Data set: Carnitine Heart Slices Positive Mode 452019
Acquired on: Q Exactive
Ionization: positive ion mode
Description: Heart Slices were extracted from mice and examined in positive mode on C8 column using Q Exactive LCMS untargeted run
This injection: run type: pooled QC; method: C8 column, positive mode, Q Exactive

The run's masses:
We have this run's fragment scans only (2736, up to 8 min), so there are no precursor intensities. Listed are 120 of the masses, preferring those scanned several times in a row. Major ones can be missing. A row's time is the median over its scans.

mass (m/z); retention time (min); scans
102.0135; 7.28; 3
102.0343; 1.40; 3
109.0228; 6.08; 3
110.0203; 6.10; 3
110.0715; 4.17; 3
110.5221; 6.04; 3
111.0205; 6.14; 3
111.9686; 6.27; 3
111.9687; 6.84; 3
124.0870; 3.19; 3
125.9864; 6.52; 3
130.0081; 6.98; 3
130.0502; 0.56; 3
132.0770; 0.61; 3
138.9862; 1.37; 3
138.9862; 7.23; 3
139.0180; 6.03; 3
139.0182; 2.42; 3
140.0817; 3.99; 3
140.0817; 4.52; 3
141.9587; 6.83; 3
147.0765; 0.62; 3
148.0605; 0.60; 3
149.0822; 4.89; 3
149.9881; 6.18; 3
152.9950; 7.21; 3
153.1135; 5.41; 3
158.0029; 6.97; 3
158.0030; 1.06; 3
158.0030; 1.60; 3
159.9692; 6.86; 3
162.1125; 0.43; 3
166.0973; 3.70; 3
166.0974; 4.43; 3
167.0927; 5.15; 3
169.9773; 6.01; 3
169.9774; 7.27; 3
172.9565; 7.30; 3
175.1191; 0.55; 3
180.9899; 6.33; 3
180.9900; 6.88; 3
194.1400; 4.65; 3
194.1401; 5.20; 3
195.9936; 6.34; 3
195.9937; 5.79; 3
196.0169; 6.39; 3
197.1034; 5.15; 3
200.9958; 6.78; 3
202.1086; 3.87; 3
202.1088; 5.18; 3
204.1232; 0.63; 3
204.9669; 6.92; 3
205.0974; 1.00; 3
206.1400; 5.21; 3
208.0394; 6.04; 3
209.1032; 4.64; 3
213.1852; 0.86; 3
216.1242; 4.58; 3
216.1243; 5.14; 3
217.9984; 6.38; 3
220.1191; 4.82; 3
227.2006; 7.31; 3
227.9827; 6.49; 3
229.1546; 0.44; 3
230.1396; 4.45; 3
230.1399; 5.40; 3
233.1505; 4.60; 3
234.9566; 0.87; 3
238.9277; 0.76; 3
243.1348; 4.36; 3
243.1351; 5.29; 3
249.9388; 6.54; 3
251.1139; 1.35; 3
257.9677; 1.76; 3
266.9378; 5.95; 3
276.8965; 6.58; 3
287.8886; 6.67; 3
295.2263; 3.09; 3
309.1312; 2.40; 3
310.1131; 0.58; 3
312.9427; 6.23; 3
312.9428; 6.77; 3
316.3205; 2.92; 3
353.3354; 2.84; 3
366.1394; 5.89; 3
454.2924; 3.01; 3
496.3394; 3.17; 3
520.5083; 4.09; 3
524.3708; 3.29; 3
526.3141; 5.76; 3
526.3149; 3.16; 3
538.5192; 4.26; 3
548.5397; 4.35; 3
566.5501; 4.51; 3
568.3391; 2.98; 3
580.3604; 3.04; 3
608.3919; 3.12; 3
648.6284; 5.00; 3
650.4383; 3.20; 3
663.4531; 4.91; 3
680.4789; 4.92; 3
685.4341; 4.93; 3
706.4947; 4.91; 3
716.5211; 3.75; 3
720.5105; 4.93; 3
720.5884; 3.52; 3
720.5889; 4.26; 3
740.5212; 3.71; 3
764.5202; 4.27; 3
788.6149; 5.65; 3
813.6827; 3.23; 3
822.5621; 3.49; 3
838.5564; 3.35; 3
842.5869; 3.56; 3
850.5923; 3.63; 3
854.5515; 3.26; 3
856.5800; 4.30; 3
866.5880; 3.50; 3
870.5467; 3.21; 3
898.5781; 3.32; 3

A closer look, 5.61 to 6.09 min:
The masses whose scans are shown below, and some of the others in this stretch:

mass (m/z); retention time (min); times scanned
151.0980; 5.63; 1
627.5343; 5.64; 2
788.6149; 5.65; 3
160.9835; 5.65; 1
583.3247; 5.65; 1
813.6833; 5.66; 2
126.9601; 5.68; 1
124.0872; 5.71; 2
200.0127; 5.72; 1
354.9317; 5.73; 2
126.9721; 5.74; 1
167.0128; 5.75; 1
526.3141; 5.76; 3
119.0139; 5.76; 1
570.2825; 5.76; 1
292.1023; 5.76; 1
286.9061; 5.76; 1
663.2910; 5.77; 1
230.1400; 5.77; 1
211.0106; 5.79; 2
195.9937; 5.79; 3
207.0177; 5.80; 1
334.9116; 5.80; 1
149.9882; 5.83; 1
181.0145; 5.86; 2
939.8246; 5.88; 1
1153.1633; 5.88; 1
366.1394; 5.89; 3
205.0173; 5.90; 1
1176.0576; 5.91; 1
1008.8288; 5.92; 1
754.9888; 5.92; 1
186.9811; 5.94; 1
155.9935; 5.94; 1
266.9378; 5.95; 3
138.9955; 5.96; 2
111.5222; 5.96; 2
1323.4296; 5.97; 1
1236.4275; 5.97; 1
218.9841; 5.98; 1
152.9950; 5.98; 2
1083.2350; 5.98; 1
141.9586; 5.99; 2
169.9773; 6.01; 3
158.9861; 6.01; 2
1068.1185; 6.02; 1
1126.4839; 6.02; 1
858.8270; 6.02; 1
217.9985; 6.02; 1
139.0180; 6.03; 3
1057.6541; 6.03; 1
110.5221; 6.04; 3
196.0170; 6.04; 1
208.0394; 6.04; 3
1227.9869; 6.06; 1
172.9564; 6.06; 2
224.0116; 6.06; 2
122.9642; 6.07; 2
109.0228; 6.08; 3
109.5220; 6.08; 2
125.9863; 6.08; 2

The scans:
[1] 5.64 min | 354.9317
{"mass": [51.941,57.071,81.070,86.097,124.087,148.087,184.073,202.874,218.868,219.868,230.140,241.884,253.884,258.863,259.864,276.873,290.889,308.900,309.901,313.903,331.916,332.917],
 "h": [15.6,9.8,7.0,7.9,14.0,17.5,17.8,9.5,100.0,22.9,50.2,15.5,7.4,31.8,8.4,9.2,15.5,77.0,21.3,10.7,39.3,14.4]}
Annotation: Likely inorganic or metal-containing ion.

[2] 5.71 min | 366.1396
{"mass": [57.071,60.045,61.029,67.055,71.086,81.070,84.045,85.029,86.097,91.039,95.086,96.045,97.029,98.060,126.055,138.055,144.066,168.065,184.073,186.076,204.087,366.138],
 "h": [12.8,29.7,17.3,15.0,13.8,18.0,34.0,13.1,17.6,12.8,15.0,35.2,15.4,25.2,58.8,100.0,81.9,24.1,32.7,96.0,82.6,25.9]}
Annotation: Losses from the precursor: C6H10O5 to 204.087, C6H12O6 to 186.076. Low-mass fragments fit 144.066 C6H10NO3+, 98.060 C5H8NO+, 96.045 C5H6NO+, 84.045 C4H6NO+, 60.045 C2H6NO+. Possible markers: 84.045 (glutamate or glutamine fragment).

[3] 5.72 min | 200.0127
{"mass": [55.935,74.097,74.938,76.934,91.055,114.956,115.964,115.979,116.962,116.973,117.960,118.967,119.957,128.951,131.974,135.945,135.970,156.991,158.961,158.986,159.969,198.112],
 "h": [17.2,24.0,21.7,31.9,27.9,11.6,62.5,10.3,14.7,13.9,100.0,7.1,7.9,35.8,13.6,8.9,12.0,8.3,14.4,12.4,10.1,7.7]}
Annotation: Likely inorganic or metal-containing ion.

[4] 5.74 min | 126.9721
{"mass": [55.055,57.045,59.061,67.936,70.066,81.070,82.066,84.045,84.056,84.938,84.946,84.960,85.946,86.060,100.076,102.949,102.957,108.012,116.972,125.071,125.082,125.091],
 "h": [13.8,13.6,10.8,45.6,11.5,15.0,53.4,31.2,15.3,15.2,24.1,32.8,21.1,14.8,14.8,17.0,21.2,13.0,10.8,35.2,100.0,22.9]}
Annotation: Unknown.

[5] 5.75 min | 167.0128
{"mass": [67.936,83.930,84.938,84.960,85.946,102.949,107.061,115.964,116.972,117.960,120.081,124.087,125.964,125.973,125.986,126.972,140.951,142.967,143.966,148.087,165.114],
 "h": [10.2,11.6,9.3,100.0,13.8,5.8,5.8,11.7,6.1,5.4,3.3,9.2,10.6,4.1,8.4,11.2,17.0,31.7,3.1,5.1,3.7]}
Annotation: Likely inorganic or metal-containing ion.

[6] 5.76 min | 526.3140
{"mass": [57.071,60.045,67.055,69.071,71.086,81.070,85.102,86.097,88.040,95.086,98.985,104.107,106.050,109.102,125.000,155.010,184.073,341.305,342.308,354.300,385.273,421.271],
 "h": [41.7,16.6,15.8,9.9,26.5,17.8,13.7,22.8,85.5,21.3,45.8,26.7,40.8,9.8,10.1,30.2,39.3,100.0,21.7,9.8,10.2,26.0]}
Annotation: A weak lead: LPS 18:0, C24H48NO9P, [M+H]+.

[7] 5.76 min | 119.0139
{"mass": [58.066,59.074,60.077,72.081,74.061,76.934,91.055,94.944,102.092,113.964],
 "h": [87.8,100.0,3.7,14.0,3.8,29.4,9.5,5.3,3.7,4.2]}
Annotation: No annotation.

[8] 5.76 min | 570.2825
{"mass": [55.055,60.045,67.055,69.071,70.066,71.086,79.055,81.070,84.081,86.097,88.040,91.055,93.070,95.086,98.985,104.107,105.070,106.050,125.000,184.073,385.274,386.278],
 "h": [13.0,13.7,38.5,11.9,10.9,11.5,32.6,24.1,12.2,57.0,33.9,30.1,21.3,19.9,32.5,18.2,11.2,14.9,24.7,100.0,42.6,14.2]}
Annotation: A weak lead: LPS 22:6, C28H44NO9P, [M+H]+.

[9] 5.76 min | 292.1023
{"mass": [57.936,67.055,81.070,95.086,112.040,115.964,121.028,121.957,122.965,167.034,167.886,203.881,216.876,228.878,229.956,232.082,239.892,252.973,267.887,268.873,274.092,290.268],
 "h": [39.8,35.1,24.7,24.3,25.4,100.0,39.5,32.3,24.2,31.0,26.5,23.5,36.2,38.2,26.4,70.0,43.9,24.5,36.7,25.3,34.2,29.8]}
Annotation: C11H18NO8+; most likely C11H17NO8 as [M+H]+. No structure assigned. Much of the strong signal is not assigned to this ion.

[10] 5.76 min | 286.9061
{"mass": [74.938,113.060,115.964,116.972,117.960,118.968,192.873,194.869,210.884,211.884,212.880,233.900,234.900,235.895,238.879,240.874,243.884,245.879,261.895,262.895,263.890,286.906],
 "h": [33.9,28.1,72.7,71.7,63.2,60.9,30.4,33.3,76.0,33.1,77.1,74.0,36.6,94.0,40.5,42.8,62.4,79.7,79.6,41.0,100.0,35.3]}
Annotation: Likely inorganic or metal-containing ion.

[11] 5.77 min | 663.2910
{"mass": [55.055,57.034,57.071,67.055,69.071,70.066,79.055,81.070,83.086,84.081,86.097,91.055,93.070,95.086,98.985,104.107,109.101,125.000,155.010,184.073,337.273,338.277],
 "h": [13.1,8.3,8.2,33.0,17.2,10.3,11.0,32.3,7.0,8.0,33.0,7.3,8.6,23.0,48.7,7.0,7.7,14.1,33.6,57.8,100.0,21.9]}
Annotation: Low-mass fragments fit 95.086 C7H11+, 86.097 C5H12N+, 81.070 C6H9+, 69.071 C5H9+, 67.055 C5H7+.

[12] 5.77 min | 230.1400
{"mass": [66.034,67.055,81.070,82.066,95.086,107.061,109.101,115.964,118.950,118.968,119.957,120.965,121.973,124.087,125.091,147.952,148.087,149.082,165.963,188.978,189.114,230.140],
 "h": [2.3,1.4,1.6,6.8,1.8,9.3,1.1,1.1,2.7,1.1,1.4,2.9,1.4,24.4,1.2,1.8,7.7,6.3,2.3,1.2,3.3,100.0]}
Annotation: Tentative composition C12H16N5+. Class: Diazines.

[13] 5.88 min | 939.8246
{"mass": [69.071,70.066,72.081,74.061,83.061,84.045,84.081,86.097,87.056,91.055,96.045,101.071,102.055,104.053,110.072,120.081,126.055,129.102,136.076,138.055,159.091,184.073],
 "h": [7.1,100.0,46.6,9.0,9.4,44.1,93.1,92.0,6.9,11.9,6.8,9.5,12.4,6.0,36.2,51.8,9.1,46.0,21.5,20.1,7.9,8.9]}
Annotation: Low-mass fragments fit 120.081 C8H10N+, 86.097 C5H12N+, 84.081 C5H10N+, 72.081 C4H10N+, 70.066 C4H8N+. Possible markers: 120.081 (phenylalanine immonium), 84.081 (lysine or pipecolate immonium), 70.066 (proline immonium).

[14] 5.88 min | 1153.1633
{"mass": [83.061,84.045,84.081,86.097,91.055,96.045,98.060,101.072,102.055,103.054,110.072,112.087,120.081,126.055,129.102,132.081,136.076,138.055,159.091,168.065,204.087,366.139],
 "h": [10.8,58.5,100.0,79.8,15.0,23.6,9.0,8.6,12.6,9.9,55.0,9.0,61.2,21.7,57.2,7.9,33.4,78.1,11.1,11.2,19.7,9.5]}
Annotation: Low-mass fragments fit 120.081 C8H10N+, 110.072 C5H8N3+, 86.097 C5H12N+, 84.081 C5H10N+, 84.045 C4H6NO+. Possible markers: 120.081 (phenylalanine immonium), 110.072 (histidine immonium), 84.081 (lysine or pipecolate immonium).

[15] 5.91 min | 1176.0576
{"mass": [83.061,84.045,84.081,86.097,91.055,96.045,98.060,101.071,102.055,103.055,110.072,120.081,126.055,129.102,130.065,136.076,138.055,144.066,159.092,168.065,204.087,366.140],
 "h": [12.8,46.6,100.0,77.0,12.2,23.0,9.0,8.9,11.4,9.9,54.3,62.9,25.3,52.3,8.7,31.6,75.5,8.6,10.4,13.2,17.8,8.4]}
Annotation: Low-mass fragments fit 120.081 C8H10N+, 110.072 C5H8N3+, 86.097 C5H12N+, 84.081 C5H10N+, 84.045 C4H6NO+. Possible markers: 120.081 (phenylalanine immonium), 110.072 (histidine immonium), 84.081 (lysine or pipecolate immonium).

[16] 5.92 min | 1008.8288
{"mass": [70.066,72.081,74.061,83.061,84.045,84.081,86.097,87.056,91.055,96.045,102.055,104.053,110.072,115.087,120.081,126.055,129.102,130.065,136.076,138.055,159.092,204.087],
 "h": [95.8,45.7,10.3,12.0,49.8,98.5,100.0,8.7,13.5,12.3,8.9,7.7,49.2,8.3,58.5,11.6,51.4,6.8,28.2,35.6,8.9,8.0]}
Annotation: Low-mass fragments fit 120.081 C8H10N+, 86.097 C5H12N+, 84.081 C5H10N+, 84.045 C4H6NO+, 70.066 C4H8N+. Possible markers: 120.081 (phenylalanine immonium), 86.097 (leucine or isoleucine immonium), 84.081 (lysine or pipecolate immonium).

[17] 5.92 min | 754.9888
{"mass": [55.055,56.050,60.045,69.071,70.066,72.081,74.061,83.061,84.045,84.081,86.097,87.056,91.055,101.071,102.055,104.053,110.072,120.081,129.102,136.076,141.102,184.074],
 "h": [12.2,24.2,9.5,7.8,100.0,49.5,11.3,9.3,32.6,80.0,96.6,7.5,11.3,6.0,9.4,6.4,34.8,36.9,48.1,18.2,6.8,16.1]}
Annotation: Low-mass fragments fit 120.081 C8H10N+, 86.097 C5H12N+, 84.081 C5H10N+, 72.081 C4H10N+, 70.066 C4H8N+. Possible markers: 120.081 (phenylalanine immonium), 84.081 (lysine or pipecolate immonium), 70.066 (proline immonium).

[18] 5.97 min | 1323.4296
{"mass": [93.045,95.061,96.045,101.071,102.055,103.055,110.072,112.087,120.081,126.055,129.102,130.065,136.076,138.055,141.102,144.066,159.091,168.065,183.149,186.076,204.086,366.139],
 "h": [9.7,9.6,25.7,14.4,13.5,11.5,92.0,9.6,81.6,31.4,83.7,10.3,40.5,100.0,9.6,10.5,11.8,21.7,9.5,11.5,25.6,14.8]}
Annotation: Low-mass fragments fit 120.081 C8H10N+, 110.072 C5H8N3+, 102.055 C4H8NO2+, 101.071 C4H9N2O+, 96.045 C5H6NO+. Possible markers: 120.081 (phenylalanine immonium), 110.072 (histidine immonium).

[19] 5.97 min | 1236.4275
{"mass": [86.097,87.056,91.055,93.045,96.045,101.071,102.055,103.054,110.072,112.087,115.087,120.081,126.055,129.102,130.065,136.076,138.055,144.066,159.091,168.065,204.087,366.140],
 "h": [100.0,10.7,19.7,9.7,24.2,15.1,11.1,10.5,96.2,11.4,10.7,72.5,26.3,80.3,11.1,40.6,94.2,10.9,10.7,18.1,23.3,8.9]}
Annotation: Tentative composition C60H67ClN9O18+.

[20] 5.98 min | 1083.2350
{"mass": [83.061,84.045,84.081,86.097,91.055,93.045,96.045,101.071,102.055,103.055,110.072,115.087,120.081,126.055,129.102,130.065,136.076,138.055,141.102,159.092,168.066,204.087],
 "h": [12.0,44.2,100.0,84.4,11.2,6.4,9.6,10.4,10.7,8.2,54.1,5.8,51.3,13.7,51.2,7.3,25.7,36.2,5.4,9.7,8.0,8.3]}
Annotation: Low-mass fragments fit 120.081 C8H10N+, 110.072 C5H8N3+, 86.097 C5H12N+, 84.081 C5H10N+, 84.045 C4H6NO+. Possible markers: 120.081 (phenylalanine immonium), 110.072 (histidine immonium), 86.097 (leucine or isoleucine immonium).

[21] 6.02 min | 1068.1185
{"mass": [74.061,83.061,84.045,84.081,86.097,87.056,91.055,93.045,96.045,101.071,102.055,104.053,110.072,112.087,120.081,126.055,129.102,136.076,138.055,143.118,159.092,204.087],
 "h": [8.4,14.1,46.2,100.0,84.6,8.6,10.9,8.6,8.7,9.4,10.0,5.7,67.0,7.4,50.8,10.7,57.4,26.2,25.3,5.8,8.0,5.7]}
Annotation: Low-mass fragments fit 120.081 C8H10N+, 110.072 C5H8N3+, 86.097 C5H12N+, 84.081 C5H10N+, 84.045 C4H6NO+. Possible markers: 120.081 (phenylalanine immonium), 110.072 (histidine immonium), 86.097 (leucine or isoleucine immonium).

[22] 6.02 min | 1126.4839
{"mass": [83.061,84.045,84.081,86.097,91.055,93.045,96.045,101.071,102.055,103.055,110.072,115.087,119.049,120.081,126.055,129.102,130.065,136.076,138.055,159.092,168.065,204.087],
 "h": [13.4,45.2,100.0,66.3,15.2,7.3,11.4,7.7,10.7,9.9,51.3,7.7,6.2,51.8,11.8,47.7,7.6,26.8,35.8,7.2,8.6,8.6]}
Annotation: Low-mass fragments fit 120.081 C8H10N+, 110.072 C5H8N3+, 86.097 C5H12N+, 84.081 C5H10N+, 84.045 C4H6NO+. Possible markers: 120.081 (phenylalanine immonium), 110.072 (histidine immonium), 86.097 (leucine or isoleucine immonium).

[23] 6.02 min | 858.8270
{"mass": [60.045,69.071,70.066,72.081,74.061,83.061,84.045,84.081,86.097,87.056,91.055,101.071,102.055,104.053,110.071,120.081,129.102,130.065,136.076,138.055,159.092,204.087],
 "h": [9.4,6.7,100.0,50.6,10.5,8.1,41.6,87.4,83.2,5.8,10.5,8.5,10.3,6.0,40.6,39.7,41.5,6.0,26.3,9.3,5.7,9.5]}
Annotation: Low-mass fragments fit 86.097 C5H12N+, 84.081 C5H10N+, 84.045 C4H6NO+, 72.081 C4H10N+, 70.066 C4H8N+. Possible markers: 84.081 (lysine or pipecolate immonium), 84.045 (glutamate or glutamine fragment), 70.066 (proline immonium).

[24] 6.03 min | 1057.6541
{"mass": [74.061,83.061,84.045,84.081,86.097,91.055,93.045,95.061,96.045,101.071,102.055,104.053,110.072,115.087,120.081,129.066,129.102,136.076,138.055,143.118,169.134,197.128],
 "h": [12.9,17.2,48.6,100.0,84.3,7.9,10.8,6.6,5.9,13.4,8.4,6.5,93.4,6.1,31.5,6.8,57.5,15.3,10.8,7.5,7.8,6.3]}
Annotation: Low-mass fragments fit 120.081 C8H10N+, 110.072 C5H8N3+, 86.097 C5H12N+, 84.081 C5H10N+, 84.045 C4H6NO+. Possible markers: 120.081 (phenylalanine immonium), 110.072 (histidine immonium), 86.097 (leucine or isoleucine immonium).

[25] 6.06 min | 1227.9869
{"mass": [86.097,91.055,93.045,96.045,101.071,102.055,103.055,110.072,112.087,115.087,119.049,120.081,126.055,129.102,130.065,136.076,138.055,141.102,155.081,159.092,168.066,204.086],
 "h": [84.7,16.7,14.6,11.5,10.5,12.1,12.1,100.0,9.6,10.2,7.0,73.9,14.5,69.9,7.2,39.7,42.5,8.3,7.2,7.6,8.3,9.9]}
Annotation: Low-mass fragments fit 120.081 C8H10N+, 110.072 C5H8N3+, 93.045 C5H5N2+, 91.055 C7H7+, 86.097 C5H12N+. Possible markers: 120.081 (phenylalanine immonium), 110.072 (histidine immonium), 91.055 (benzyl or tropylium).

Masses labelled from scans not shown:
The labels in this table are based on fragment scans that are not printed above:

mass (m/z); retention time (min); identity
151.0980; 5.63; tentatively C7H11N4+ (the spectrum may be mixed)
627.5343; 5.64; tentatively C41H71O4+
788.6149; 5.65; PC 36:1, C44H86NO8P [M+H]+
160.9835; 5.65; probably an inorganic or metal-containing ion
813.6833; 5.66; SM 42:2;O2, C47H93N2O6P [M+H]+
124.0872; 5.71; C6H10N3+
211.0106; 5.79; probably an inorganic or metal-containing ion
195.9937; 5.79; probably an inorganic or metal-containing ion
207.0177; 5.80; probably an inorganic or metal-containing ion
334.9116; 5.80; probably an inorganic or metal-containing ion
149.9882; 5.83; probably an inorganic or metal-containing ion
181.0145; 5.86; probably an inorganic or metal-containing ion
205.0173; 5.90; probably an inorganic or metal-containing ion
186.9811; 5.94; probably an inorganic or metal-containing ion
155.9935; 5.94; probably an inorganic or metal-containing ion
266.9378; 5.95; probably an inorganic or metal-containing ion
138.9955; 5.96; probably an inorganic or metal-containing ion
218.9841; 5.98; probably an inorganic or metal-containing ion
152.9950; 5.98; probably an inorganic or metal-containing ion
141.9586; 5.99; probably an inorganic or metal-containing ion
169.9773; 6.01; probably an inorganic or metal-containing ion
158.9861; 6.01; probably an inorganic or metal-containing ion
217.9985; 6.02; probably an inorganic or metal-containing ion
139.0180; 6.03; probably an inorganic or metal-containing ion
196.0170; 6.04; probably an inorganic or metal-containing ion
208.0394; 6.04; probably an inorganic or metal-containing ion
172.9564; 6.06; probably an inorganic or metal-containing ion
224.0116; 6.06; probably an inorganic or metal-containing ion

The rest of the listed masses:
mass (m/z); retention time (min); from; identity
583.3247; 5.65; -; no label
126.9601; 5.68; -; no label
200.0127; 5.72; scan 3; probably an inorganic or metal-containing ion
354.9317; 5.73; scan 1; probably an inorganic or metal-containing ion
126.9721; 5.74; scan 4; no label
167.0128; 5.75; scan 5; probably an inorganic or metal-containing ion
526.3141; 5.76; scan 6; tentatively LPS 18:0, C24H48NO9P [M+H]+
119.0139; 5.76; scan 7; no label
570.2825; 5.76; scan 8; tentatively LPS 22:6, C28H44NO9P [M+H]+
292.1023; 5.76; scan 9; probably C11H17NO8 [M+H]+ (the spectrum may be mixed)
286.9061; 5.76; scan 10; probably an inorganic or metal-containing ion
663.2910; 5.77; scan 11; no label
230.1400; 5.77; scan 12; tentatively C12H16N5+
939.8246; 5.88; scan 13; no label
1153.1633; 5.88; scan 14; no label
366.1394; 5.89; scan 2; no label
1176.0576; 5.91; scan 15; no label
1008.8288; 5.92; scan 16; no label
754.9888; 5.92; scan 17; no label
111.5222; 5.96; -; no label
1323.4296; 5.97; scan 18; no label
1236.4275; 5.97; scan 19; tentatively C60H67ClN9O18+
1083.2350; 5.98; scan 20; no label
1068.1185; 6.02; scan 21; no label
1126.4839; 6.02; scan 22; no label
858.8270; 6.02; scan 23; no label
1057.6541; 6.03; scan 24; no label
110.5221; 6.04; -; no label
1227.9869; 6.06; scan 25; no label
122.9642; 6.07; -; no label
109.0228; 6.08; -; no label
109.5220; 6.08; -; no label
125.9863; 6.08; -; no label